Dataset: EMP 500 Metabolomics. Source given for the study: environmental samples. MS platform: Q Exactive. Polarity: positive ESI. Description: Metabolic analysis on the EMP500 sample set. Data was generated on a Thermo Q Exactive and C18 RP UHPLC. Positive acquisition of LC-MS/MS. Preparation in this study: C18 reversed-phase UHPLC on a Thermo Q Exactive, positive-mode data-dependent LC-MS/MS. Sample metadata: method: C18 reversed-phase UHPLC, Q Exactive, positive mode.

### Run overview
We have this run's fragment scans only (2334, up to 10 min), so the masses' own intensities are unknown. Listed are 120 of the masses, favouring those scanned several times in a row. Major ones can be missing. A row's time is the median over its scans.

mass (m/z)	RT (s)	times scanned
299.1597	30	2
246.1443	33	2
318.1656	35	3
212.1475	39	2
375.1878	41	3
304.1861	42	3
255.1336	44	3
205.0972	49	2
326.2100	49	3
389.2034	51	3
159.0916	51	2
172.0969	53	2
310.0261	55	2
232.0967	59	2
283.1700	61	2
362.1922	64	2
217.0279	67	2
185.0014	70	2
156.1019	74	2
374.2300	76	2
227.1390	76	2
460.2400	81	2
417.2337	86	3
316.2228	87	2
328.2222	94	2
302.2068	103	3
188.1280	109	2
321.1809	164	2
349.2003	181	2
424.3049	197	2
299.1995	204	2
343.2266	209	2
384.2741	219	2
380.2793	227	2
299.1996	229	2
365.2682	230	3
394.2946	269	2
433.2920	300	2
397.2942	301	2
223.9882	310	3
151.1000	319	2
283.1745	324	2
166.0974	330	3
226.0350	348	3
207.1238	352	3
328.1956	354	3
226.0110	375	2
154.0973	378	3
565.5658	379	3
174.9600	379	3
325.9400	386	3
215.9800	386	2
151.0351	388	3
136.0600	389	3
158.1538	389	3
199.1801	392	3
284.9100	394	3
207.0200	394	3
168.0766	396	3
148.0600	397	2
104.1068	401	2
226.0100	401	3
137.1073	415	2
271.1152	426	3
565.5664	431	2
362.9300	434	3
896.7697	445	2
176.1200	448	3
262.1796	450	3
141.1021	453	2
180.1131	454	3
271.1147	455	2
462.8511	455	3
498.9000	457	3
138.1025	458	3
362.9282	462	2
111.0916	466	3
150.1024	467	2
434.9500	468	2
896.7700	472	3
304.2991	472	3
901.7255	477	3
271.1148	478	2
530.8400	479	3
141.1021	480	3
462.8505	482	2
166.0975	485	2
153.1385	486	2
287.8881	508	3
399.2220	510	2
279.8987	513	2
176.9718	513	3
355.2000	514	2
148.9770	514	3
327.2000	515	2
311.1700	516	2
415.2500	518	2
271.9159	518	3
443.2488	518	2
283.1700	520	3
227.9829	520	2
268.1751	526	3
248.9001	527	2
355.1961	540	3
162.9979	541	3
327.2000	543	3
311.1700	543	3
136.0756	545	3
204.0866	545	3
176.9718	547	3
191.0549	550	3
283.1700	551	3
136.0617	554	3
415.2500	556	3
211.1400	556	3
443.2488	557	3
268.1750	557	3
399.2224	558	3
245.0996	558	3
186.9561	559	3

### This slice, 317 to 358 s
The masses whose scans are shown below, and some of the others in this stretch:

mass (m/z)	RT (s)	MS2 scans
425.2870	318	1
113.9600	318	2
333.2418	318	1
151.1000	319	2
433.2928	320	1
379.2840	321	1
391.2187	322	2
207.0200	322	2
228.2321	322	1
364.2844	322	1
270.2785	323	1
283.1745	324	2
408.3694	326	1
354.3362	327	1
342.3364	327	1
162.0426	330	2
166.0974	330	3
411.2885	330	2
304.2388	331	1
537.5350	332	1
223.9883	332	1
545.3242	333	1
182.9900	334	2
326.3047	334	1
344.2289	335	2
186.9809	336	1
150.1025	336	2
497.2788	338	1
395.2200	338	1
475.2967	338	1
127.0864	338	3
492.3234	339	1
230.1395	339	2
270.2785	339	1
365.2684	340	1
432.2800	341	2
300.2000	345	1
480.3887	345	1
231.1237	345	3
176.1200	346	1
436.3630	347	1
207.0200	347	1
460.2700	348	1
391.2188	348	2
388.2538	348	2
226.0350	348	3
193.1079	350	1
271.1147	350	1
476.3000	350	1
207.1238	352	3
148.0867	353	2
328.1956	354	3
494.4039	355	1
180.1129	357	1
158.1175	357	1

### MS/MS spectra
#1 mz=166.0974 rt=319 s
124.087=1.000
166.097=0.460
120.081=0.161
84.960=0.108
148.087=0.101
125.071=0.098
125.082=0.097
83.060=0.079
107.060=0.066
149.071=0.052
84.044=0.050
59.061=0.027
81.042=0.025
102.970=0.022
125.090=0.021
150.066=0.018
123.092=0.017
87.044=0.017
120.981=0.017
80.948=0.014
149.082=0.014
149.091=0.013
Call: Composition C8H12N3O+; not identified further.
Peak assignments:
  83.060: C4H7N2+
  84.044: C4H6NO+
  107.060: C6H7N2+
  124.087: C6H10N3+
  125.071: C6H9N2O+
  148.087: C8H10N3+
  149.071: C8H9N2O+
  166.097: C8H12N3O+ (precursor)

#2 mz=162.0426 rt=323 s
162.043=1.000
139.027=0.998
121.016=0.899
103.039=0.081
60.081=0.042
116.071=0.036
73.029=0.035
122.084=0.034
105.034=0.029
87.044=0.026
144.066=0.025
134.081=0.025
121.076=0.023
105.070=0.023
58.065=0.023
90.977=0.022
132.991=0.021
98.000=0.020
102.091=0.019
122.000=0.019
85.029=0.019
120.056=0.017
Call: Likely calcium adduct ion: CaC2H10N4O2+.

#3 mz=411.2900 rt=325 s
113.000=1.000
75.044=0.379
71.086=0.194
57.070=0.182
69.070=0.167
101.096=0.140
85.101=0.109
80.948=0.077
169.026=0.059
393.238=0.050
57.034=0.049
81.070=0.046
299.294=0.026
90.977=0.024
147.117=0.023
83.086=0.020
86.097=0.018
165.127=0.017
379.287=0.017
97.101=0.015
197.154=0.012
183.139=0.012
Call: Best ion formula, uncertain: C27H39O3+. This scan alone may not settle the call.
Peak assignments:
  57.034: C3H5O+
  57.070: C4H9+
  69.070: C5H9+
  71.086: C5H11+
  75.044: C3H7O2+
  81.070: C6H9+
  85.101: C6H13+
  101.096: C6H13O+

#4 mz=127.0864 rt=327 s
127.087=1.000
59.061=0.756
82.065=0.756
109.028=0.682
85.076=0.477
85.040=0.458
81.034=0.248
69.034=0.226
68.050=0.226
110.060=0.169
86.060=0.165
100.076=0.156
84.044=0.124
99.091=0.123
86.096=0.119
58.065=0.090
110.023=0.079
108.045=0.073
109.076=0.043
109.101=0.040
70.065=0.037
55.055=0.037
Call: Ion C6H11N2O+, likely [M+H]+ of C6H10N2O; structure open.
Peak assignments:
  55.055: C4H7+
  58.065: C3H8N+
  59.061: C2H7N2+
  68.050: C4H6N+
  69.034: C4H5O+
  70.065: C4H8N+
  81.034: C5H5O+
  82.065: C5H8N+
  84.044: C4H6NO+
  85.040: C3H5N2O+
  85.076: C4H9N2+
  86.060: C4H8NO+
  99.091: C5H11N2+
  100.076: C5H10NO+
  109.076: C6H9N2+
  110.060: C6H8NO+
  127.087: C6H11N2O+ (precursor)
Ranked candidates for C6H10N2O [M+H]+:
  2,4-dimethyl-4,5-dihydro-1H-pyrimidin-6-one, CC1=NC(C)CC(=O)N1 (51%)
  2,5-dimethyl-4,5-dihydro-1H-pyrimidin-6-one, CC1=NCC(C)C(=O)N1 (12%)
  2-methyl-1,4,5,6-tetrahydro-1,3-diazepin-7-one, CC1=NCCCC(=O)N1 (5%)
  something else (32%)

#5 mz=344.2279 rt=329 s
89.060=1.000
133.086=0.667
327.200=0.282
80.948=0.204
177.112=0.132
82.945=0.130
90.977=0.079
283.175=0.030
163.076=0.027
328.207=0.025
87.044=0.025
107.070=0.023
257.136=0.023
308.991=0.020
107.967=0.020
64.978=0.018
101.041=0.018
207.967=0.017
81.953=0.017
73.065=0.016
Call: C14H30O8, seen as [M+NH4]+; assigned to heptaethylene glycol, OCCOCCOCCOCCOCCOCCOCCO.
Peak assignments:
  89.060: C4H9O2+ (*CCOCCO)
  133.086: C6H13O3+ (*CCOCCOCCO)
  177.112: C8H17O4+ (*CCOCCOCCOCCO)
  327.200: C14H31O8+
Ranked candidates for C14H30O8 [M+NH4]+:
  heptaethylene glycol, OCCOCCOCCOCCOCCOCCOCCO (94%)
  something else (6%)

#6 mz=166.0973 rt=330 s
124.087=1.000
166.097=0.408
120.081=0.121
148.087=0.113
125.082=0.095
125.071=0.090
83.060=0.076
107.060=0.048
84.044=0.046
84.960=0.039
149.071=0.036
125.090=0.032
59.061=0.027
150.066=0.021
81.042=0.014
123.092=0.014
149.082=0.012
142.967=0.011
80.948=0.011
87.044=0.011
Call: Composition C8H12N3O+; not identified further.
Peak assignments:
  83.060: C4H7N2+
  84.044: C4H6NO+
  107.060: C6H7N2+
  124.087: C6H10N3+
  125.071: C6H9N2O+
  148.087: C8H10N3+
  166.097: C8H12N3O+ (precursor)

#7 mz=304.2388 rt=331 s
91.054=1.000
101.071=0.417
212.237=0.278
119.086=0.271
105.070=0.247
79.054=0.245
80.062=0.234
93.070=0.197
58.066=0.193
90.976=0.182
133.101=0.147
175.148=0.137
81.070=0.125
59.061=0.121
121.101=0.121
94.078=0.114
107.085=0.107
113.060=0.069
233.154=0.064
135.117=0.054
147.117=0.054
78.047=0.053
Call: Small ions: 147.117 C11H15+, 135.117 C10H15+, 133.101 C10H13+, 121.101 C9H13+, 119.086 C9H11+, 107.085 C8H11+, 105.070 C8H9+, 101.071 C4H9N2O+, 93.070 C7H9+, 91.054 C7H7+, 81.070 C6H9+, 79.054 C6H7+, 59.061 C2H7N2+, 58.066 C3H8N+.

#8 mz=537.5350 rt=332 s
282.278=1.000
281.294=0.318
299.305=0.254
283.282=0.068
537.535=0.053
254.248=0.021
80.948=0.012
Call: Composition C34H69N2O2+; not identified further.
Peak assignments:
  281.294: C18H37N2+
  282.278: C18H36NO+
  299.305: C18H39N2O+
  537.535: C34H69N2O2+ (precursor)

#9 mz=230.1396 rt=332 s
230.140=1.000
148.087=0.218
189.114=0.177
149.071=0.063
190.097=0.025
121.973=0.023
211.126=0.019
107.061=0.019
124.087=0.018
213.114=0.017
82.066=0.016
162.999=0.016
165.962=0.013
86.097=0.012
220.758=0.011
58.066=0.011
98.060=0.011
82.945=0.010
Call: Composition C12H16N5+; not identified further.
Peak assignments:
  58.066: C3H8N+
  82.066: C5H8N+
  86.097: C5H12N+
  107.061: C6H7N2+
  124.087: C6H10N3+
  148.087: C8H10N3+
  189.114: C10H13N4+
  213.114: C12H13N4+
  230.140: C12H16N5+ (precursor)

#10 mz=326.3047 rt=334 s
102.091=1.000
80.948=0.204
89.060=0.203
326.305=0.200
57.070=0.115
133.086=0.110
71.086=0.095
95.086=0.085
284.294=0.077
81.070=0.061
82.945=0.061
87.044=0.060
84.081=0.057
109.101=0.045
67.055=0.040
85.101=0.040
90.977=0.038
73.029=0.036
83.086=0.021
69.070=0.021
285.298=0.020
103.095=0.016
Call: Composition C20H40NO2+; not identified further.
Peak assignments:
  57.070: C4H9+
  67.055: C5H7+
  71.086: C5H11+
  81.070: C6H9+
  84.081: C5H10N+
  85.101: C6H13+
  87.044: C4H7O2+
  95.086: C7H11+
  102.091: C5H12NO+
  109.101: C8H13+
  284.294: C18H38NO+
  326.305: C20H40NO2+ (precursor)

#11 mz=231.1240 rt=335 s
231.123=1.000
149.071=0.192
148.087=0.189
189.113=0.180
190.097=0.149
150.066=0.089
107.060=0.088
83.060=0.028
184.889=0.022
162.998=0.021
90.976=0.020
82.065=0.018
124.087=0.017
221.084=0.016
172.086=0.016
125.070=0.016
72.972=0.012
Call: Composition C12H15N4O+; not identified further.
Peak assignments:
  82.065: C5H8N+
  83.060: C4H7N2+
  107.060: C6H7N2+
  124.087: C6H10N3+
  125.070: C6H9N2O+
  148.087: C8H10N3+
  149.071: C8H9N2O+
  150.066: C7H8N3O+
  172.086: C10H10N3+
  189.113: C10H13N4+
  190.097: C10H12N3O+
  231.123: C12H15N4O+ (precursor)

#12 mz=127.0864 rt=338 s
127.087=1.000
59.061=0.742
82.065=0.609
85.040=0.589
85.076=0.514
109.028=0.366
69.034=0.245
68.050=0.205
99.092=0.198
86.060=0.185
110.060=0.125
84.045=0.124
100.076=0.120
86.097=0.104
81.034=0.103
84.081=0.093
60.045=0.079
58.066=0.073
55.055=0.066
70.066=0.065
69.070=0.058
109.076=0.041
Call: Ion C6H11N2O+, likely [M+H]+ of C6H10N2O; structure open.
Peak assignments:
  55.055: C4H7+
  58.066: C3H8N+
  59.061: C2H7N2+
  60.045: C2H6NO+
  68.050: C4H6N+
  69.034: C4H5O+
  69.070: C5H9+
  70.066: C4H8N+
  81.034: C5H5O+
  82.065: C5H8N+
  84.045: C4H6NO+
  84.081: C5H10N+
  85.040: C3H5N2O+
  85.076: C4H9N2+
  86.060: C4H8NO+
  99.092: C5H11N2+
  100.076: C5H10NO+
  109.076: C6H9N2+
  110.060: C6H8NO+
  127.087: C6H11N2O+ (precursor)
Ranked candidates for C6H10N2O [M+H]+:
  2,4-dimethyl-4,5-dihydro-1H-pyrimidin-6-one, CC1=NC(C)CC(=O)N1 (51%)
  2,5-dimethyl-4,5-dihydro-1H-pyrimidin-6-one, CC1=NCC(C)C(=O)N1 (12%)
  2-methyl-1,4,5,6-tetrahydro-1,3-diazepin-7-one, CC1=NCCCC(=O)N1 (5%)
  something else (32%)

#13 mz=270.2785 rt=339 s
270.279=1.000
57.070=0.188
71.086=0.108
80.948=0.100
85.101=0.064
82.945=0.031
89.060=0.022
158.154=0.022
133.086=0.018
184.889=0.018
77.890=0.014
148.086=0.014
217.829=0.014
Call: Ion C17H36NO+, likely [M+H]+ of C17H35NO; structure open.
Peak assignments:
  57.070: C4H9+
  71.086: C5H11+
  85.101: C6H13+
  158.154: C9H20NO+
  270.279: C17H36NO+ (precursor)

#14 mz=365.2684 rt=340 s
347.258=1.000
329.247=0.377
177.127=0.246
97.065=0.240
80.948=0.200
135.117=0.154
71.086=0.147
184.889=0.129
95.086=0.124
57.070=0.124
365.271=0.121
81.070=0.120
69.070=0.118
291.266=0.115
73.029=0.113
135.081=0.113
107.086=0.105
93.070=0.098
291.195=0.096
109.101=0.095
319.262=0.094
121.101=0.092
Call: Composition C22H37O4+; not identified further.
Peak assignments:
  57.070: C4H9+
  69.070: C5H9+
  71.086: C5H11+
  73.029: C3H5O2+
  81.070: C6H9+
  93.070: C7H9+
  95.086: C7H11+
  97.065: C6H9O+
  107.086: C8H11+
  109.101: C8H13+
  121.101: C9H13+
  135.081: C9H11O+
  135.117: C10H15+
  177.127: C12H17O+
  291.195: C18H27O3+
  319.262: C21H35O2+
  329.247: C22H33O2+
  347.258: C22H35O3+
  365.271: C22H37O4+ (precursor)

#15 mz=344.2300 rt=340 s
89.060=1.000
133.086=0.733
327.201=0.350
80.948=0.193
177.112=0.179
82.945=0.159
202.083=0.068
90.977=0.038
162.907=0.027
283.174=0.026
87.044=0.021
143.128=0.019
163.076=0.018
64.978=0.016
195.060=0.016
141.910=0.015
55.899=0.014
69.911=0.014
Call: C14H30O8, seen as [M+NH4]+; assigned to heptaethylene glycol, OCCOCCOCCOCCOCCOCCOCCO.
Peak assignments:
  89.060: C4H9O2+ (*CCOCCO)
  133.086: C6H13O3+ (*CCOCCOCCO)
  177.112: C8H17O4+ (*CCOCCOCCOCCO)
  327.201: C14H31O8+
Ranked candidates for C14H30O8 [M+NH4]+:
  heptaethylene glycol, OCCOCCOCCOCCOCCOCCOCCO (93%)
  something else (7%)

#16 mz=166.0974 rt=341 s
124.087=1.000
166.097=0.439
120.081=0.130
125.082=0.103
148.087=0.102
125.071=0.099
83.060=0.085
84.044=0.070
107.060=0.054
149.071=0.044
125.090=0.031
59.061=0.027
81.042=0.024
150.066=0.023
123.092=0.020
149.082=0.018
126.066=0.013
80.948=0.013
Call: Composition C8H12N3O+; not identified further.
Peak assignments:
  83.060: C4H7N2+
  84.044: C4H6NO+
  107.060: C6H7N2+
  124.087: C6H10N3+
  125.071: C6H9N2O+
  148.087: C8H10N3+
  149.071: C8H9N2O+
  166.097: C8H12N3O+ (precursor)

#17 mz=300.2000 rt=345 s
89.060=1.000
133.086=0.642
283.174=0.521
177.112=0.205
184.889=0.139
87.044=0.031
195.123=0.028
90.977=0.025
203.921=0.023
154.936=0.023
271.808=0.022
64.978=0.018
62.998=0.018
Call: C12H26O7, seen as [M+NH4]+; assigned to Hexaethylene glycol, OCCOCCOCCOCCOCCOCCO. Class: Organooxygen compounds.
Peak assignments:
  89.060: C4H9O2+ (*CCOCCO)
  133.086: C6H13O3+ (*CCOCCOCCO)
  283.174: C12H27O7+
Ranked candidates for C12H26O7 [M+NH4]+:
  Hexaethylene glycol, OCCOCCOCCOCCOCCOCCO (93%)
  something else (7%)

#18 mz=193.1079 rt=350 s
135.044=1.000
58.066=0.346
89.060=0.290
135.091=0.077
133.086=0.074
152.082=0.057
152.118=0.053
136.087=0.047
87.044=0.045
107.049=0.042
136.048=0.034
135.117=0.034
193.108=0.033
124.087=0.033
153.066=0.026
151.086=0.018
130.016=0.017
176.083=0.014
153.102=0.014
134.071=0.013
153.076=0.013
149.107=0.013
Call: Best ion formula, uncertain: C9H13N4O+. This ion alone may not settle the call.

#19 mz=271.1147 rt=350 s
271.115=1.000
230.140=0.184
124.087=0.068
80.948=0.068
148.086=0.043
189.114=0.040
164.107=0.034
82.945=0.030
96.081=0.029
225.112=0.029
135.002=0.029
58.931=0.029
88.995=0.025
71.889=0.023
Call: Reads as inorganic or metal-containing ion. This scan alone may not settle the call.

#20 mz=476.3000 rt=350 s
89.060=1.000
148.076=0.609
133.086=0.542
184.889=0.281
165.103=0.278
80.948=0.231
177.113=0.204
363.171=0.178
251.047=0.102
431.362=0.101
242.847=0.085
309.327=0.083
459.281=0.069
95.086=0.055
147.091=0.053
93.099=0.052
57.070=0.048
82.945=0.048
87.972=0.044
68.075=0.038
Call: Best ion formula, uncertain: C28H44O4P+. The selected precursor is its M+1 isotope peak.

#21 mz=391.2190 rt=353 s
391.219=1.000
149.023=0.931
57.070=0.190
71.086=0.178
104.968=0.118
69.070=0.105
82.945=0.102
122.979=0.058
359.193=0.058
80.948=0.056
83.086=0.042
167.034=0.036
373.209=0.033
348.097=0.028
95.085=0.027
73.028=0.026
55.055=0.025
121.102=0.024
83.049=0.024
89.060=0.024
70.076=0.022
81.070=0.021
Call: Small ions: 71.086 C5H11+, 69.070 C5H9+, 57.070 C4H9+. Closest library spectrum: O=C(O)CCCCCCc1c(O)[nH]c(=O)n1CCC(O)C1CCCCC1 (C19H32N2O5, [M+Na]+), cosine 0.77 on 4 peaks; too weak to name it.

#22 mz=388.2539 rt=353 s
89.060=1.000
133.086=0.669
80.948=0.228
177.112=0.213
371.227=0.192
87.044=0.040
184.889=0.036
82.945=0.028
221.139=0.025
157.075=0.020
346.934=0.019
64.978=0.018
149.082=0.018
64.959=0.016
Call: [M+NH4]+ of C16H34O9, probably Octaethylene glycol, OCCOCCOCCOCCOCCOCCOCCOCCO.
Peak assignments:
  87.044: C4H7O2+
  89.060: C4H9O2+ (*CCOCCO)
  133.086: C6H13O3+ (*CCOCCOCCO)
  177.112: C8H17O4+ (*CCOCCOCCOCCO)
  371.227: C16H35O9+
Ranked candidates for C16H34O9 [M+NH4]+:
  Octaethylene glycol, OCCOCCOCCOCCOCCOCCOCCOCCO (77%)
  something else (23%)

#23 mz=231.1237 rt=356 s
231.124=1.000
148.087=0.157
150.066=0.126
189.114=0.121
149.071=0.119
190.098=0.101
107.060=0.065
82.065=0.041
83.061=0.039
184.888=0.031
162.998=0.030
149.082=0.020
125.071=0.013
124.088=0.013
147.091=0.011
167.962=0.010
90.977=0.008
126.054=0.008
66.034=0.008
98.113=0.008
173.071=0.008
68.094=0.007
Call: Composition C12H15N4O+; not identified further.
Peak assignments:
  66.034: C4H4N+
  82.065: C5H8N+
  83.061: C4H7N2+
  107.060: C6H7N2+
  124.088: C6H10N3+
  125.071: C6H9N2O+
  147.091: C9H11N2+
  148.087: C8H10N3+
  149.071: C8H9N2O+
  149.082: C7H9N4+
  150.066: C7H8N3O+
  173.071: C10H9N2O+
  189.114: C10H13N4+
  190.098: C10H12N3O+
  231.124: C12H15N4O+ (precursor)

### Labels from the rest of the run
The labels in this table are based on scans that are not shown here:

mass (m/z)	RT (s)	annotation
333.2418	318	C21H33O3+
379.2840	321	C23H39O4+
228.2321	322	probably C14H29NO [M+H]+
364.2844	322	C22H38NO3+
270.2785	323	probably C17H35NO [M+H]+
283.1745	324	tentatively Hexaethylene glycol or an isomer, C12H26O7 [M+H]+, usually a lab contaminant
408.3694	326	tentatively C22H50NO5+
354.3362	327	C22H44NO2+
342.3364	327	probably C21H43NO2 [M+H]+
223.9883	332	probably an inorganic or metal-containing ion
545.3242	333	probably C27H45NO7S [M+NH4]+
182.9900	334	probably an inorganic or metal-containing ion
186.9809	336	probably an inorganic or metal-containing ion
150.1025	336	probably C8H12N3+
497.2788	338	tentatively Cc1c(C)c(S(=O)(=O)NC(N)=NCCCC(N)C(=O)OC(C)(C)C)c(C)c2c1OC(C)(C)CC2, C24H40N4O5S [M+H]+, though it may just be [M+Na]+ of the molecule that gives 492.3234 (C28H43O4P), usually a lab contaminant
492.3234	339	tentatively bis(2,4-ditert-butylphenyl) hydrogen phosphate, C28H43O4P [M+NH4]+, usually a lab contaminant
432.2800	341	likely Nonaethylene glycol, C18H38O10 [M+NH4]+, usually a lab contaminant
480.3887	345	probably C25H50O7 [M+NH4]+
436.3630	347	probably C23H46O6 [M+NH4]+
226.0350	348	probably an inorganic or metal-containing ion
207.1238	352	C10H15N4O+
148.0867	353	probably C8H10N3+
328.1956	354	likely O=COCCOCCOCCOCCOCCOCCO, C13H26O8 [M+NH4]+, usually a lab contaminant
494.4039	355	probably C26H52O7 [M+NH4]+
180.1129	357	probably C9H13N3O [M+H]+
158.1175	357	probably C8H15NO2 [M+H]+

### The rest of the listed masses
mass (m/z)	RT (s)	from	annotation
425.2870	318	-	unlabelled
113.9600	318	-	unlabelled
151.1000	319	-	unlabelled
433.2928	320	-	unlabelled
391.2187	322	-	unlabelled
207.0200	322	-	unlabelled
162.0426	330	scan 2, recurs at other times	probably a calcium adduct ion (perhaps background, or a peak's tail)
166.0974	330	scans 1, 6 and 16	C8H12N3O+
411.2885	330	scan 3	tentatively C27H39O3+
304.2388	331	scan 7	unlabelled
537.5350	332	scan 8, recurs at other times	C34H69N2O2+ (perhaps background, or a peak's tail)
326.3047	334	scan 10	C20H40NO2+
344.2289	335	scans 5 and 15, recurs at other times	heptaethylene glycol, C14H30O8 [M+NH4]+, usually a lab contaminant (perhaps background, or a peak's tail)
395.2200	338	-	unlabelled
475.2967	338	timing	probably [M+H]+ of the molecule that gives 492.3234 (C28H43O4P), usually a lab contaminant
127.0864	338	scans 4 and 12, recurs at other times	probably C6H10N2O [M+H]+ (perhaps background, or a peak's tail)
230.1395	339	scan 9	C12H16N5+
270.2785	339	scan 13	probably C17H35NO [M+H]+
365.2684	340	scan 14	C22H37O4+
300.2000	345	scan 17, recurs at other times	Hexaethylene glycol, C12H26O7 [M+NH4]+, usually a lab contaminant (perhaps background, or a peak's tail)
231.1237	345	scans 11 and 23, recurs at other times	C12H15N4O+ (perhaps background, or a peak's tail)
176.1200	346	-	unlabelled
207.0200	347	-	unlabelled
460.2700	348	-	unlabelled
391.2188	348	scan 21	unlabelled
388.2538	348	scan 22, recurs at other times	likely Octaethylene glycol, C16H34O9 [M+NH4]+, usually a lab contaminant (perhaps background, or a peak's tail)
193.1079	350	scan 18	tentatively C9H13N4O+
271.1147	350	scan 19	probably an inorganic or metal-containing ion
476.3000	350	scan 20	perhaps an isotope peak of C28H44O4P+

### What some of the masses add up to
- At 339 s, 2 masses probably come from one molecule, tentatively bis(2,4-ditert-butylphenyl) hydrogen phosphate (C28H43O4P), usually a lab contaminant: 492.3234 [M+NH4]+ and 475.2967 [M+H]+.